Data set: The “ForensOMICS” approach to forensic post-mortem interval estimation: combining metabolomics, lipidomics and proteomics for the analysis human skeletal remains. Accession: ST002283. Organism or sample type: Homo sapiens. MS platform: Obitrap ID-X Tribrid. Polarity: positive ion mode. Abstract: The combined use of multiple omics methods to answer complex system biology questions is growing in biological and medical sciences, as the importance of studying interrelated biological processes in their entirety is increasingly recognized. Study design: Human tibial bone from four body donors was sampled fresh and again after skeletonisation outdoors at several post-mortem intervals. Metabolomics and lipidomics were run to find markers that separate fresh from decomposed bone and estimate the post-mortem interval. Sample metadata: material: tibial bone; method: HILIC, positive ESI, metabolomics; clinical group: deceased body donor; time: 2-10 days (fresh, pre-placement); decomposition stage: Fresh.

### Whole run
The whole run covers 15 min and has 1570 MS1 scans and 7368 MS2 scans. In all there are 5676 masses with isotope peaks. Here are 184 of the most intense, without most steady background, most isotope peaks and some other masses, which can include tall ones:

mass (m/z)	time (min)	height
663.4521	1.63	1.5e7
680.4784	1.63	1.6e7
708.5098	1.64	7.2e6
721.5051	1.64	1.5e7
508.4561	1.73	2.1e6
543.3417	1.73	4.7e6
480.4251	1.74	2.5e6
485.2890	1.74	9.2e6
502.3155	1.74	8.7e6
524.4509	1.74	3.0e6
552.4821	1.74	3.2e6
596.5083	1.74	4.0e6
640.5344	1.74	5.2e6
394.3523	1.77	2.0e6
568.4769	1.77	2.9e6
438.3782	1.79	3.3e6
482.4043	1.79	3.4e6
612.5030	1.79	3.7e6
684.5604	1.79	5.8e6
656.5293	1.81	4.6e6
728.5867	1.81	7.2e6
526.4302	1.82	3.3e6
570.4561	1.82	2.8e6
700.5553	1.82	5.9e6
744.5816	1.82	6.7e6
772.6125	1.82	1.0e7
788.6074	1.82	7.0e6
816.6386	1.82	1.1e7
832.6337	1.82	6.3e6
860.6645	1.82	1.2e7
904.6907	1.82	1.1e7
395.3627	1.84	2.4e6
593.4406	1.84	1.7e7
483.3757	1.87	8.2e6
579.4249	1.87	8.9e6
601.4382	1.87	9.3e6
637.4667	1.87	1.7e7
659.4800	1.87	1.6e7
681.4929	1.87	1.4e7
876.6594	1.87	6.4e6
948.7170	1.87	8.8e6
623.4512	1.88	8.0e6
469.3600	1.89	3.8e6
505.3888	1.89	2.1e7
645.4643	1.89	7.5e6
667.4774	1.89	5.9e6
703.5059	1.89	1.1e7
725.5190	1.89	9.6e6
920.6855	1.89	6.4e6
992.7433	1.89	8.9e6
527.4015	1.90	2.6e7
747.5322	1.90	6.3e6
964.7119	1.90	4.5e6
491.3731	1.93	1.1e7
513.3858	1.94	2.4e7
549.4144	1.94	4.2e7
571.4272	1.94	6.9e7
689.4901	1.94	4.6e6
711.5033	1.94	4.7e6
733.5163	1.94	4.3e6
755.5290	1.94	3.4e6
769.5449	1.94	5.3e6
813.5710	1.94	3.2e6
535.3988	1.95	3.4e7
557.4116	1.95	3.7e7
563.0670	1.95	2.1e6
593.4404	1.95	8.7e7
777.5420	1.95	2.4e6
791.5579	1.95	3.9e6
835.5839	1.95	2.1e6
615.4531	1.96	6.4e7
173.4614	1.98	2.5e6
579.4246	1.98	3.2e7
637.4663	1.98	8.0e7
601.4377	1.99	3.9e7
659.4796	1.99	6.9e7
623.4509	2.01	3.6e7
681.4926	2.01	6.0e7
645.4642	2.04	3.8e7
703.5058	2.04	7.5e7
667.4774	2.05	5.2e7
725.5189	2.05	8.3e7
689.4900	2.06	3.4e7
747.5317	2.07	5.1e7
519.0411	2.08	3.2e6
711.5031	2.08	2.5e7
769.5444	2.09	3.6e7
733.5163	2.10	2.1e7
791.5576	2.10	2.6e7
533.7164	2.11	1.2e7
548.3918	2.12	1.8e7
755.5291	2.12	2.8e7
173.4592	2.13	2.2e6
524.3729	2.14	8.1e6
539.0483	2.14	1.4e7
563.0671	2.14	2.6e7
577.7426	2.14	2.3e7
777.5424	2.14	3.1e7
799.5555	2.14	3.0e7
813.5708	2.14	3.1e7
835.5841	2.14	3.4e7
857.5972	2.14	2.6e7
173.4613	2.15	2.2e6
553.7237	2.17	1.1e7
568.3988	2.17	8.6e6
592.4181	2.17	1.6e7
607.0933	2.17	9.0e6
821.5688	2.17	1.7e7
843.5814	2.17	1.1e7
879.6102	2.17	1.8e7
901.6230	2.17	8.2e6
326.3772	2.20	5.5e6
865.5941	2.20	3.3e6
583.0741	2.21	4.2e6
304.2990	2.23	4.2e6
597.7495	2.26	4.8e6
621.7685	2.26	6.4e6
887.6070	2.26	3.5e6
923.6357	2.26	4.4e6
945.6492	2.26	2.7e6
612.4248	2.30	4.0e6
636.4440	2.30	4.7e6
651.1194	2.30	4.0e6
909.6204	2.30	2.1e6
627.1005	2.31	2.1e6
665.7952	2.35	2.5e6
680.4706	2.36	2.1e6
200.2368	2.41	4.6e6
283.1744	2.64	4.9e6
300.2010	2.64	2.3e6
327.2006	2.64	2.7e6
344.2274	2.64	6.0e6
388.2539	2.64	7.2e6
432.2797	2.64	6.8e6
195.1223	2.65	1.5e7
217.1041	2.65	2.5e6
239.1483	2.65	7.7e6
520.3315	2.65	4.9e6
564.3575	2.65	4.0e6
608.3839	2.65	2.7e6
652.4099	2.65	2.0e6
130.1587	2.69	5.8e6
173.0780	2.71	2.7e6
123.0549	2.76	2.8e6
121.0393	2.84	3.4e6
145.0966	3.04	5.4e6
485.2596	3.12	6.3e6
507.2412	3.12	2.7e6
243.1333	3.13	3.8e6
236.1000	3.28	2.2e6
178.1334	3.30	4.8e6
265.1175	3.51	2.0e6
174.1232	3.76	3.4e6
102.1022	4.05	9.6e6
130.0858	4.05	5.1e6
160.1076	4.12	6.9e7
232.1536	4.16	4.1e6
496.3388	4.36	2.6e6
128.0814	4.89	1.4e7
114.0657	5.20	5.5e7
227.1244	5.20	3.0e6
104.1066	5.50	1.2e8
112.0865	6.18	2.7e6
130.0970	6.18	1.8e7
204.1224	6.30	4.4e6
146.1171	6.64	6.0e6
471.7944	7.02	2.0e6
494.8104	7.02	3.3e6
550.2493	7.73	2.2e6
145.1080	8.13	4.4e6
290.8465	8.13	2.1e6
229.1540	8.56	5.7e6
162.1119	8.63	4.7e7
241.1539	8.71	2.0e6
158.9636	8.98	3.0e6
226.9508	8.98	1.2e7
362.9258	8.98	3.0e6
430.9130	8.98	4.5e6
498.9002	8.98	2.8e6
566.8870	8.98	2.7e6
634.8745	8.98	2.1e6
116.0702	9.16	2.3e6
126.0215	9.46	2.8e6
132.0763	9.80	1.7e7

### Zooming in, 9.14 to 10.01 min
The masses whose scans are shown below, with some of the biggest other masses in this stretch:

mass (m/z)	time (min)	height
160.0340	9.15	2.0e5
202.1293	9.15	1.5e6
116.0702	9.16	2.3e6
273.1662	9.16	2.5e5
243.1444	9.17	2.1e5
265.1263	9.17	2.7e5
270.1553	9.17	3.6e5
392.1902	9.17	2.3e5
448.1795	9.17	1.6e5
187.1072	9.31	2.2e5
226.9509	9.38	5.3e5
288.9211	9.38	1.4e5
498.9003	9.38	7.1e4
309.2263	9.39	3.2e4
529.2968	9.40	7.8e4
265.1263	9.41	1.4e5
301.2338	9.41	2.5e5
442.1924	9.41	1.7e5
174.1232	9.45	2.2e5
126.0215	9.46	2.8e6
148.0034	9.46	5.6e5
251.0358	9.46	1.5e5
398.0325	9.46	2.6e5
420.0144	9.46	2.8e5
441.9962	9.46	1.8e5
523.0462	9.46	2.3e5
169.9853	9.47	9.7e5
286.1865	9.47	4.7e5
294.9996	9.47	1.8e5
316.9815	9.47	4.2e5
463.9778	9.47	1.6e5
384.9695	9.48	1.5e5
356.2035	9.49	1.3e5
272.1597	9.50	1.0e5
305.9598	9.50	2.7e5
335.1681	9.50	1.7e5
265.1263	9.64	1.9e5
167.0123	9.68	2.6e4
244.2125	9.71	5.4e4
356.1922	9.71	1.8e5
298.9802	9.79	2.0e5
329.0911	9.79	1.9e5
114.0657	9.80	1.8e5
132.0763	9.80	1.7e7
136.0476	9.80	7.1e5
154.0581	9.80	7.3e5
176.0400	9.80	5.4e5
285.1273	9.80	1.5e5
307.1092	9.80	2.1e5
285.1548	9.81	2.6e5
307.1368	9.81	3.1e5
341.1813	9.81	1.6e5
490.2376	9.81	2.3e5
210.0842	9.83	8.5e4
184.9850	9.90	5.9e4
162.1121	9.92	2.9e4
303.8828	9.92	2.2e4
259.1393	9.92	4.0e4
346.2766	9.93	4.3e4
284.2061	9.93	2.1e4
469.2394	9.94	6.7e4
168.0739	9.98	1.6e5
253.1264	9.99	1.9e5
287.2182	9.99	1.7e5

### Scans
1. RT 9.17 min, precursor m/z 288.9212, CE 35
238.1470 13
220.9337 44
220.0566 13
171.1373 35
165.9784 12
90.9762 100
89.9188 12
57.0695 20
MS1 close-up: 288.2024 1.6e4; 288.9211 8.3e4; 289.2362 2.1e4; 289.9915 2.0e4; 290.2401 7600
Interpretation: Not annotated.

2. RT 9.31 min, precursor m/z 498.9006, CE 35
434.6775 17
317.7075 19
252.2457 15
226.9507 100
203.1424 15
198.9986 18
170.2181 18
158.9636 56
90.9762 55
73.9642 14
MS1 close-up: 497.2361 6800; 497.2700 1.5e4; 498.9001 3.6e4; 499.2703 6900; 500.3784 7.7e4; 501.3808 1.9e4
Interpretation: Likely salt cluster ion. Estimated probability 0.96.

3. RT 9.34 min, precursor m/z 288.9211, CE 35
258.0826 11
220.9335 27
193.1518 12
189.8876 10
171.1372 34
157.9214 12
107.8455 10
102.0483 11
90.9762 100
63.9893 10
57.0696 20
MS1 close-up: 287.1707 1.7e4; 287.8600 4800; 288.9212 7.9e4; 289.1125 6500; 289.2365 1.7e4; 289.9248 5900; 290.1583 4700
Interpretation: No annotation.

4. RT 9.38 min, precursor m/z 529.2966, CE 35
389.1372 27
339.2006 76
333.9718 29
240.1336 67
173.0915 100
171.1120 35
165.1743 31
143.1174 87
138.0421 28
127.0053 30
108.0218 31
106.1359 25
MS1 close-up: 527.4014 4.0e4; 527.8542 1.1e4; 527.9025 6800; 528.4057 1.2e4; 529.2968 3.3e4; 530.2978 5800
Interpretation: C23H41N6O8+; most likely C23H40N6O8 as [M+H]+. No structure assigned. This scan alone may not settle the call. Estimated probability 0.78.
Peak assignments: 138.0421: C6H6N2O2+• | 143.1174: C7H15N2O+ | 171.1120: C8H15N2O2+ | 173.0915: C7H13N2O3+ | 240.1336: C11H18N3O3+

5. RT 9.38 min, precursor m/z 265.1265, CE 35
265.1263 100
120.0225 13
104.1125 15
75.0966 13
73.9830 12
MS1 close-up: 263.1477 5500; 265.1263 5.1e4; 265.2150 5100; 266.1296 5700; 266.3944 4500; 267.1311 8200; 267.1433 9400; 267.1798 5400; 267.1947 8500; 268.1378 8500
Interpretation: Composition C10H18N4NaO3+; not identified further. This ion alone may not settle the call.

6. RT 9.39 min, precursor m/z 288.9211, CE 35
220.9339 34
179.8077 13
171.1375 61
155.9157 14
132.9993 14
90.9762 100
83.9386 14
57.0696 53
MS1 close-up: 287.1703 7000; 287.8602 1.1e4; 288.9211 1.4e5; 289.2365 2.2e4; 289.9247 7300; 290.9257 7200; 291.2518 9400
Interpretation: Unknown.

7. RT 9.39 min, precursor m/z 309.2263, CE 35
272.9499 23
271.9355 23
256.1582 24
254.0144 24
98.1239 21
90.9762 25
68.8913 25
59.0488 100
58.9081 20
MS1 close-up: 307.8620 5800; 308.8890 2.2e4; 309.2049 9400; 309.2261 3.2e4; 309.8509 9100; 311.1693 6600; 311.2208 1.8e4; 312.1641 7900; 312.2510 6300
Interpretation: Tentative composition C15H33O6+. This scan alone may not settle the call. Some main peaks are unassigned, so the spectrum may be mixed. The spectrum may be mixed.

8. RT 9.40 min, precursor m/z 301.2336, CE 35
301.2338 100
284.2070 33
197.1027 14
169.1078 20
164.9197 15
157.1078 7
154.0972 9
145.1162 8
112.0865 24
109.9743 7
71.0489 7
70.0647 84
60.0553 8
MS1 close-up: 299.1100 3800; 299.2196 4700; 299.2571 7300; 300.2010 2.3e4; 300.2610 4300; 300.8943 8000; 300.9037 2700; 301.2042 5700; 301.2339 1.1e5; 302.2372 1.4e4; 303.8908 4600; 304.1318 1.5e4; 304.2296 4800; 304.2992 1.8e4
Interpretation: C13H29N6O2+; most likely C13H28N6O2 as [M+H]+. No structure assigned. Estimated probability 0.93. Likely class: Carboxylic acids and derivatives. This scan alone may not settle the call.
Peak assignments: 70.0647: C4H8N+ | 71.0489: C4H7O+ | 112.0865: C5H10N3+ | 154.0972: C7H12N3O+ | 157.1078: C6H13N4O+ | 169.1078: C7H13N4O+ | 284.2070: C13H26N5O2+ | 301.2338: C13H29N6O2+ precursor
Structure candidates for C13H28N6O2 [M+H]+, most likely first: CC(C)CCNC(=O)CNC(=O)C(N)CCCN=C(N)N (in silico), p=0.08 | CCC(C)CNC(=O)CNC(=O)C(N)CCCN=C(N)N (in silico), p=0.07 | something else, p=0.85

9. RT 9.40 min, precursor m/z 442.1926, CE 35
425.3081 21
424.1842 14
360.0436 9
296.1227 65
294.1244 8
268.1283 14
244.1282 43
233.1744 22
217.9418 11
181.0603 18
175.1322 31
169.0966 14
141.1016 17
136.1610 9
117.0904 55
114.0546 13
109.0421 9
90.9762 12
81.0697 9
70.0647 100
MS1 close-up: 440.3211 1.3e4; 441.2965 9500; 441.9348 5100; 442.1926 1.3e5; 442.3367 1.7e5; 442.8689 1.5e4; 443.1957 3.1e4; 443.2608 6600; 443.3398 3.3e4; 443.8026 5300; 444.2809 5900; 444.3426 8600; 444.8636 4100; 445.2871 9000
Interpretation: Likely metal adduct ion. Estimated probability 0.53. The spectrum may be mixed.

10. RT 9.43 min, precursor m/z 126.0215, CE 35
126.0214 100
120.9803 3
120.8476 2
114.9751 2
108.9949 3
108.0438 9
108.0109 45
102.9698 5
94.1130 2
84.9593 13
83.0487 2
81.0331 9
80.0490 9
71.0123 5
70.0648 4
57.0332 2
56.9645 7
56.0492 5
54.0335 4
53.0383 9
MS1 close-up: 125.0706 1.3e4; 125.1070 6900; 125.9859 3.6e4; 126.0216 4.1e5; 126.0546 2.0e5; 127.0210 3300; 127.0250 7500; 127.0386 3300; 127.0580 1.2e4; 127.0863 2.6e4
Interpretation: [M+H]+ of C2H7NO3S, probably Taurine, NCCS(=O)(=O)O.

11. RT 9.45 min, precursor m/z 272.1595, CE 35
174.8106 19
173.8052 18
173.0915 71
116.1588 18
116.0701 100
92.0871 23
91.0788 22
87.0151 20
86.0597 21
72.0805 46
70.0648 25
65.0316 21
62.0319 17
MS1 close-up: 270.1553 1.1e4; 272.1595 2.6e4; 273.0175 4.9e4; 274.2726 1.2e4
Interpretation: C12H22N3O4+; most likely C12H21N3O4 as [M+H]+. No structure assigned. This scan alone may not settle the call. Estimated probability 0.76.
Peak assignments: 70.0648: C4H8N+ | 72.0805: C4H10N+ | 86.0597: C4H8NO+ | 116.0701: C5H10NO2+ | 173.0915: C7H13N2O3+
Structure candidates for C12H21N3O4 [M+H]+, most likely first: Val-Gly-Pro, CC(C)C(N)C(=O)NCC(=O)N1CCCC1C(=O)O, p=0.35 | something else, p=0.65

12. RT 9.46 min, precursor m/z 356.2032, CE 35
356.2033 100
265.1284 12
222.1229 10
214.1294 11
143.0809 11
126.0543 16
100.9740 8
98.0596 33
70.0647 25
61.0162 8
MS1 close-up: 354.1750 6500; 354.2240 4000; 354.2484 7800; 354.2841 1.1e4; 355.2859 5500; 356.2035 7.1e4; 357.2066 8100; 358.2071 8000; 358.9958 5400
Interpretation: Unassigned.

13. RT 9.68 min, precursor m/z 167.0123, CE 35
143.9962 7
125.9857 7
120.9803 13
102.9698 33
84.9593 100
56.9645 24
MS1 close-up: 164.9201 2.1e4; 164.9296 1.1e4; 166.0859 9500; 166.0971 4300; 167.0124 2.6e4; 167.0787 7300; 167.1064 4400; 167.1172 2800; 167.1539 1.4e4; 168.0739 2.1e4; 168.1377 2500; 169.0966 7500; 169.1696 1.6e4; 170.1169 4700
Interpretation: Likely calcium adduct ion: CaC5H7N2O2+. Estimated probability 0.75. The spectrum may be mixed.

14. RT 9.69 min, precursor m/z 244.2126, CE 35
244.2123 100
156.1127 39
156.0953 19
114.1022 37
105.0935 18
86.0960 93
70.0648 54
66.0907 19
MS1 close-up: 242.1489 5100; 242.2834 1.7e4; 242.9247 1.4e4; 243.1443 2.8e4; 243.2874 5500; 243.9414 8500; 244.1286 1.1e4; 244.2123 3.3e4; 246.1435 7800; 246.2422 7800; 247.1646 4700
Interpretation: C11H26N5O+; most likely C11H25N5O as [M+H]+. No structure assigned. Estimated probability 0.90. Likely class: Carboxylic acids and derivatives.
Peak assignments: 70.0648: C4H8N+ | 86.0960: C5H12N+ | 114.1022: C5H12N3+ | 156.1127: C7H14N3O+ | 244.2123: C11H26N5O+ precursor
Structure candidates for C11H25N5O [M+H]+, most likely first: CC(C)CC(N)C(=O)NCCCCNC(=N)N (in silico), p=0.07 | CCC(C)C(N)C(=O)NCCCCNC(=N)N (in silico), p=0.06 | something else, p=0.87

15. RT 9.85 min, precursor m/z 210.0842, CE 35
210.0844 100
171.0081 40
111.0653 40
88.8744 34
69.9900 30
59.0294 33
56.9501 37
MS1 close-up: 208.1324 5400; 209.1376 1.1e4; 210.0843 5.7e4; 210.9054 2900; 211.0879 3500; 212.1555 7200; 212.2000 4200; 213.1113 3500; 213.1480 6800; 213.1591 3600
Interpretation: Composition C7H13N3NaO3+; not identified further. This ion alone may not settle the call.

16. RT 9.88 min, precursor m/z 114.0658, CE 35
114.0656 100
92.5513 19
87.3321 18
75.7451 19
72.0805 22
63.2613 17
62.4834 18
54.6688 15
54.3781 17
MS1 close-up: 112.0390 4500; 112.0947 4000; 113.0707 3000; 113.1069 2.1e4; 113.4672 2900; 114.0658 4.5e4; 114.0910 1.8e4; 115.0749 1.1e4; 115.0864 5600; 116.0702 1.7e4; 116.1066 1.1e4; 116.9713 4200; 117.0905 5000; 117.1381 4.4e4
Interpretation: Composition C4H8N3O+; not identified further. This ion alone may not settle the call.

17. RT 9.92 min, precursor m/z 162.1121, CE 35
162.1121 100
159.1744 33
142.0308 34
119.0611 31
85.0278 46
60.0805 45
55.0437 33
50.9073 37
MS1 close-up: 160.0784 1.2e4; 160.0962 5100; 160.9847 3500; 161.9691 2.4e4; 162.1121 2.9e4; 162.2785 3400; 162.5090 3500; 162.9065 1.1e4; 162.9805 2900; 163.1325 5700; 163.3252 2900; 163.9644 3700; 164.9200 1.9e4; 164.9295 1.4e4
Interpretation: Composition C7H16NO3+; not identified further. The spectrum may be mixed.

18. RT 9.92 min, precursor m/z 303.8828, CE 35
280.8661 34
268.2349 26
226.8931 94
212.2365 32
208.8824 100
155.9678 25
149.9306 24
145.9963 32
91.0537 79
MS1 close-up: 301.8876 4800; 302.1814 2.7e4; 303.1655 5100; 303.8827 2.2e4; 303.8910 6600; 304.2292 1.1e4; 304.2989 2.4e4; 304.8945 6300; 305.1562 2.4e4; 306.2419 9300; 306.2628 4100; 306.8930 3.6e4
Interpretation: Likely inorganic or metal-containing ion. This scan alone may not settle the call. Estimated probability 0.78. The spectrum may be mixed.

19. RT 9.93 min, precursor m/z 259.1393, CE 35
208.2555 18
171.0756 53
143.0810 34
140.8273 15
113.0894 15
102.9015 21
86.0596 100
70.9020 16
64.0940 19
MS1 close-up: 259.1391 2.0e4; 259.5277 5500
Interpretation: C10H19N4O4+; most likely C10H18N4O4 as [M+H]+. No structure assigned. This scan alone may not settle the call. Estimated probability 0.89.
Peak assignments: 86.0596: C4H8NO+ | 143.0810: C6H11N2O2+ | 171.0756: C7H11N2O3+
Structure candidates for C10H18N4O4 [M+H]+, most likely first: NC(=O)CNC(=O)C(CO)NC(=O)C1CCCN1 (in silico), p=0.12 | NC(=O)CNC(=O)C1CCCN1C(=O)C(N)CO (in silico), p=0.03 | something else, p=0.85

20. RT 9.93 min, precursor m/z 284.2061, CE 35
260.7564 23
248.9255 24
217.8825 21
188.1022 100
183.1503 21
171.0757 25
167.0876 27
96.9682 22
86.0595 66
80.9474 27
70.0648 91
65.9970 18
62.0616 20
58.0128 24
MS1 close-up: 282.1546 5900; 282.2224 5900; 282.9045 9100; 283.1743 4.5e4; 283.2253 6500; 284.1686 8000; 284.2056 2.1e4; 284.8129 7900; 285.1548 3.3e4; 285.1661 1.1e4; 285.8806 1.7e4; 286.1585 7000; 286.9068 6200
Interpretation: Unassigned.

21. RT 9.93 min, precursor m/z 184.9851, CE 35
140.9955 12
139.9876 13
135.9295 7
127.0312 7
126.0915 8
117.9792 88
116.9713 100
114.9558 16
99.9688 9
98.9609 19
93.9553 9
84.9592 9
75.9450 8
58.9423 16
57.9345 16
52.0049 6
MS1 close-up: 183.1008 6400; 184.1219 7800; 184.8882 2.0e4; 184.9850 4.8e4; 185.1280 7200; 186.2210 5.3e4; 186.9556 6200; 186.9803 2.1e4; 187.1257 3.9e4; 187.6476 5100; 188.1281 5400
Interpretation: Likely inorganic or metal-containing ion. Estimated probability 0.80.

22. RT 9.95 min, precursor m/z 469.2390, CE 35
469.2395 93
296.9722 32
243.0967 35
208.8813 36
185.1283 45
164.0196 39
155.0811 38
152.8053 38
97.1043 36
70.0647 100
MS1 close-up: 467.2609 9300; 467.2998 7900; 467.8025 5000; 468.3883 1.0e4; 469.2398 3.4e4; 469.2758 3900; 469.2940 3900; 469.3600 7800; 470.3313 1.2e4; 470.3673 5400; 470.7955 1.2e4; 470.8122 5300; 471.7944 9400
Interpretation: C20H33N6O7+; most likely C20H32N6O7 as [M+H]+. No structure assigned. Estimated probability 0.76. Likely class: Polypeptides. This scan alone may not settle the call.
Peak assignments: 70.0647: C4H8N+ | 155.0811: C7H11N2O2+ | 185.1283: C9H17N2O2+ | 243.0967: C10H15N2O5+ | 469.2395: C20H33N6O7+ precursor

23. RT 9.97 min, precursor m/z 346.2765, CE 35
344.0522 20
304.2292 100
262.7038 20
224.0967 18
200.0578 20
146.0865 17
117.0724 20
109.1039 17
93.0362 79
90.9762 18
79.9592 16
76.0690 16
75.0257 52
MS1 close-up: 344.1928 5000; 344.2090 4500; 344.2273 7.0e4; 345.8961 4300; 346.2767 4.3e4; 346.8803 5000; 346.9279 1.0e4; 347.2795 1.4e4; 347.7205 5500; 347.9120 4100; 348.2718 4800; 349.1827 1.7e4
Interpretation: Precursor loses C3H6 to 304.2292. Ranked ion formulas (unconfirmed): C19H40NO2S+, score 0.19.

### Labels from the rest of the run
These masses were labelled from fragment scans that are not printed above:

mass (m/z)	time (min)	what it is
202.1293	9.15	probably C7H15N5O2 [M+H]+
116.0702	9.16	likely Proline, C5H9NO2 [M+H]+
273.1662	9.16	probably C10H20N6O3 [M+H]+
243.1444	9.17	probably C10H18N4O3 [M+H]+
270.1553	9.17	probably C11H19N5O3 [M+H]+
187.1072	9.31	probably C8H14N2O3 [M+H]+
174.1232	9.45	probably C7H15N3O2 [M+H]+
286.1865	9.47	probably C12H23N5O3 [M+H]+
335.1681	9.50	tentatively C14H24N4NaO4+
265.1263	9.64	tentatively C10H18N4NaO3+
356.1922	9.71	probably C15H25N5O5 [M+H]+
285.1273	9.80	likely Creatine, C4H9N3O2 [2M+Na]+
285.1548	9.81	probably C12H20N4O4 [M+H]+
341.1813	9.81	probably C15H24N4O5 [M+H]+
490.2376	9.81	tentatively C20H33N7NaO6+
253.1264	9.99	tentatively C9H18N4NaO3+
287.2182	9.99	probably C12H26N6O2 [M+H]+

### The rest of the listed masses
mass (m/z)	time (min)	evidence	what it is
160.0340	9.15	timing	probably [M+2Na-H]+ of the molecule that gives 116.0702 (likely Proline)
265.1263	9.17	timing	probably [M+Na]+ of the molecule that gives 243.1444 (C10H18N4O3)
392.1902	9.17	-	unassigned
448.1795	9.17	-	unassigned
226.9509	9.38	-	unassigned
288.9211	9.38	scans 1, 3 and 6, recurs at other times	unassigned (perhaps background, or a peak's tail)
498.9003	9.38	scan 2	probably a salt cluster ion
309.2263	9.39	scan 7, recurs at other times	tentatively C15H33O6+ (the spectrum may be mixed) (perhaps background, or a peak's tail)
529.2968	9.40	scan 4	probably C23H40N6O8 [M+H]+
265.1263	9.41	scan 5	probably C10H18N4NaO3+
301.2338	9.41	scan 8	probably C13H28N6O2 [M+H]+
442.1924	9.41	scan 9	probably a metal adduct ion
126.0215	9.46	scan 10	likely Taurine, C2H7NO3S [M+H]+
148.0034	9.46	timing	probably [M+Na]+ of the molecule that gives 126.0215 (likely Taurine)
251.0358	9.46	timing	probably [2M+H]+ of the molecule that gives 126.0215 (likely Taurine)
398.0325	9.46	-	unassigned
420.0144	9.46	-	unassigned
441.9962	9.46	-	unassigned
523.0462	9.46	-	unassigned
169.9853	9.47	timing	probably [M+2Na-H]+ of the molecule that gives 126.0215 (likely Taurine)
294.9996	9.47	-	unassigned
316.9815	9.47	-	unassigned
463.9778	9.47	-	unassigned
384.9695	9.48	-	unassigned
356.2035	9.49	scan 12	unassigned
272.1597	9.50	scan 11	probably C12H21N3O4 [M+H]+
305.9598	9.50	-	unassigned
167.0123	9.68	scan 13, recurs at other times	probably a calcium adduct ion (perhaps background, or a peak's tail)
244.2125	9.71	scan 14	probably C11H25N5O [M+H]+
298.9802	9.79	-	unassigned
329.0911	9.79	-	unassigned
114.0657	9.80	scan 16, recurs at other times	probably C4H8N3O+ (perhaps background, or a peak's tail)
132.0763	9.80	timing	probably [M+H]+ of the molecule that gives 285.1273 (likely Creatine)
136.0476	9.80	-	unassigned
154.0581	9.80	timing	probably [M+Na]+ of the molecule that gives 285.1273 (likely Creatine)
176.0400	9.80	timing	probably [M+2Na-H]+ of the molecule that gives 285.1273 (likely Creatine)
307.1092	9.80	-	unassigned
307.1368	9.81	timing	probably [M+Na]+ of the molecule that gives 285.1548 (C12H20N4O4)
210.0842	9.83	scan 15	probably C7H13N3NaO3+
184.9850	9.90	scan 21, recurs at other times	probably an inorganic or metal-containing ion (perhaps background, or a peak's tail)
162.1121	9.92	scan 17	probably C7H16NO3+ (the spectrum may be mixed)
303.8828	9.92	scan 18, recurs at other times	probably an inorganic or metal-containing ion (perhaps background, or a peak's tail)
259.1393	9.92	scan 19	probably C10H18N4O4 [M+H]+
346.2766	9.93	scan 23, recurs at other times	unassigned (perhaps background, or a peak's tail)
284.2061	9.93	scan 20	unassigned
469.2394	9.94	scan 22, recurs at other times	probably C20H32N6O7 [M+H]+ (perhaps background, or a peak's tail)
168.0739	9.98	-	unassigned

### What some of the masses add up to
- At 9.16 min, 2 masses probably come from one molecule, likely Proline (C5H9NO2): 116.0702 [M+H]+ and 160.0340 [M+2Na-H]+.
- At 9.17 min, 2 masses probably come from one molecule, C10H18N4O3: 243.1444 [M+H]+ and 265.1263 [M+Na]+.
- At 9.46 min, 4 masses probably come from one molecule, likely Taurine (C2H7NO3S): 126.0215 [M+H]+, 148.0034 [M+Na]+, 169.9853 [M+2Na-H]+ and 251.0358 [2M+H]+.
- At 9.80 min, 4 masses probably come from one molecule, likely Creatine (C4H9N3O2): 285.1273 [2M+Na]+, 132.0763 [M+H]+, 154.0581 [M+Na]+ and 176.0400 [M+2Na-H]+.
- At 9.81 min, 2 masses probably come from one molecule, C12H20N4O4: 285.1548 [M+H]+ and 307.1368 [M+Na]+.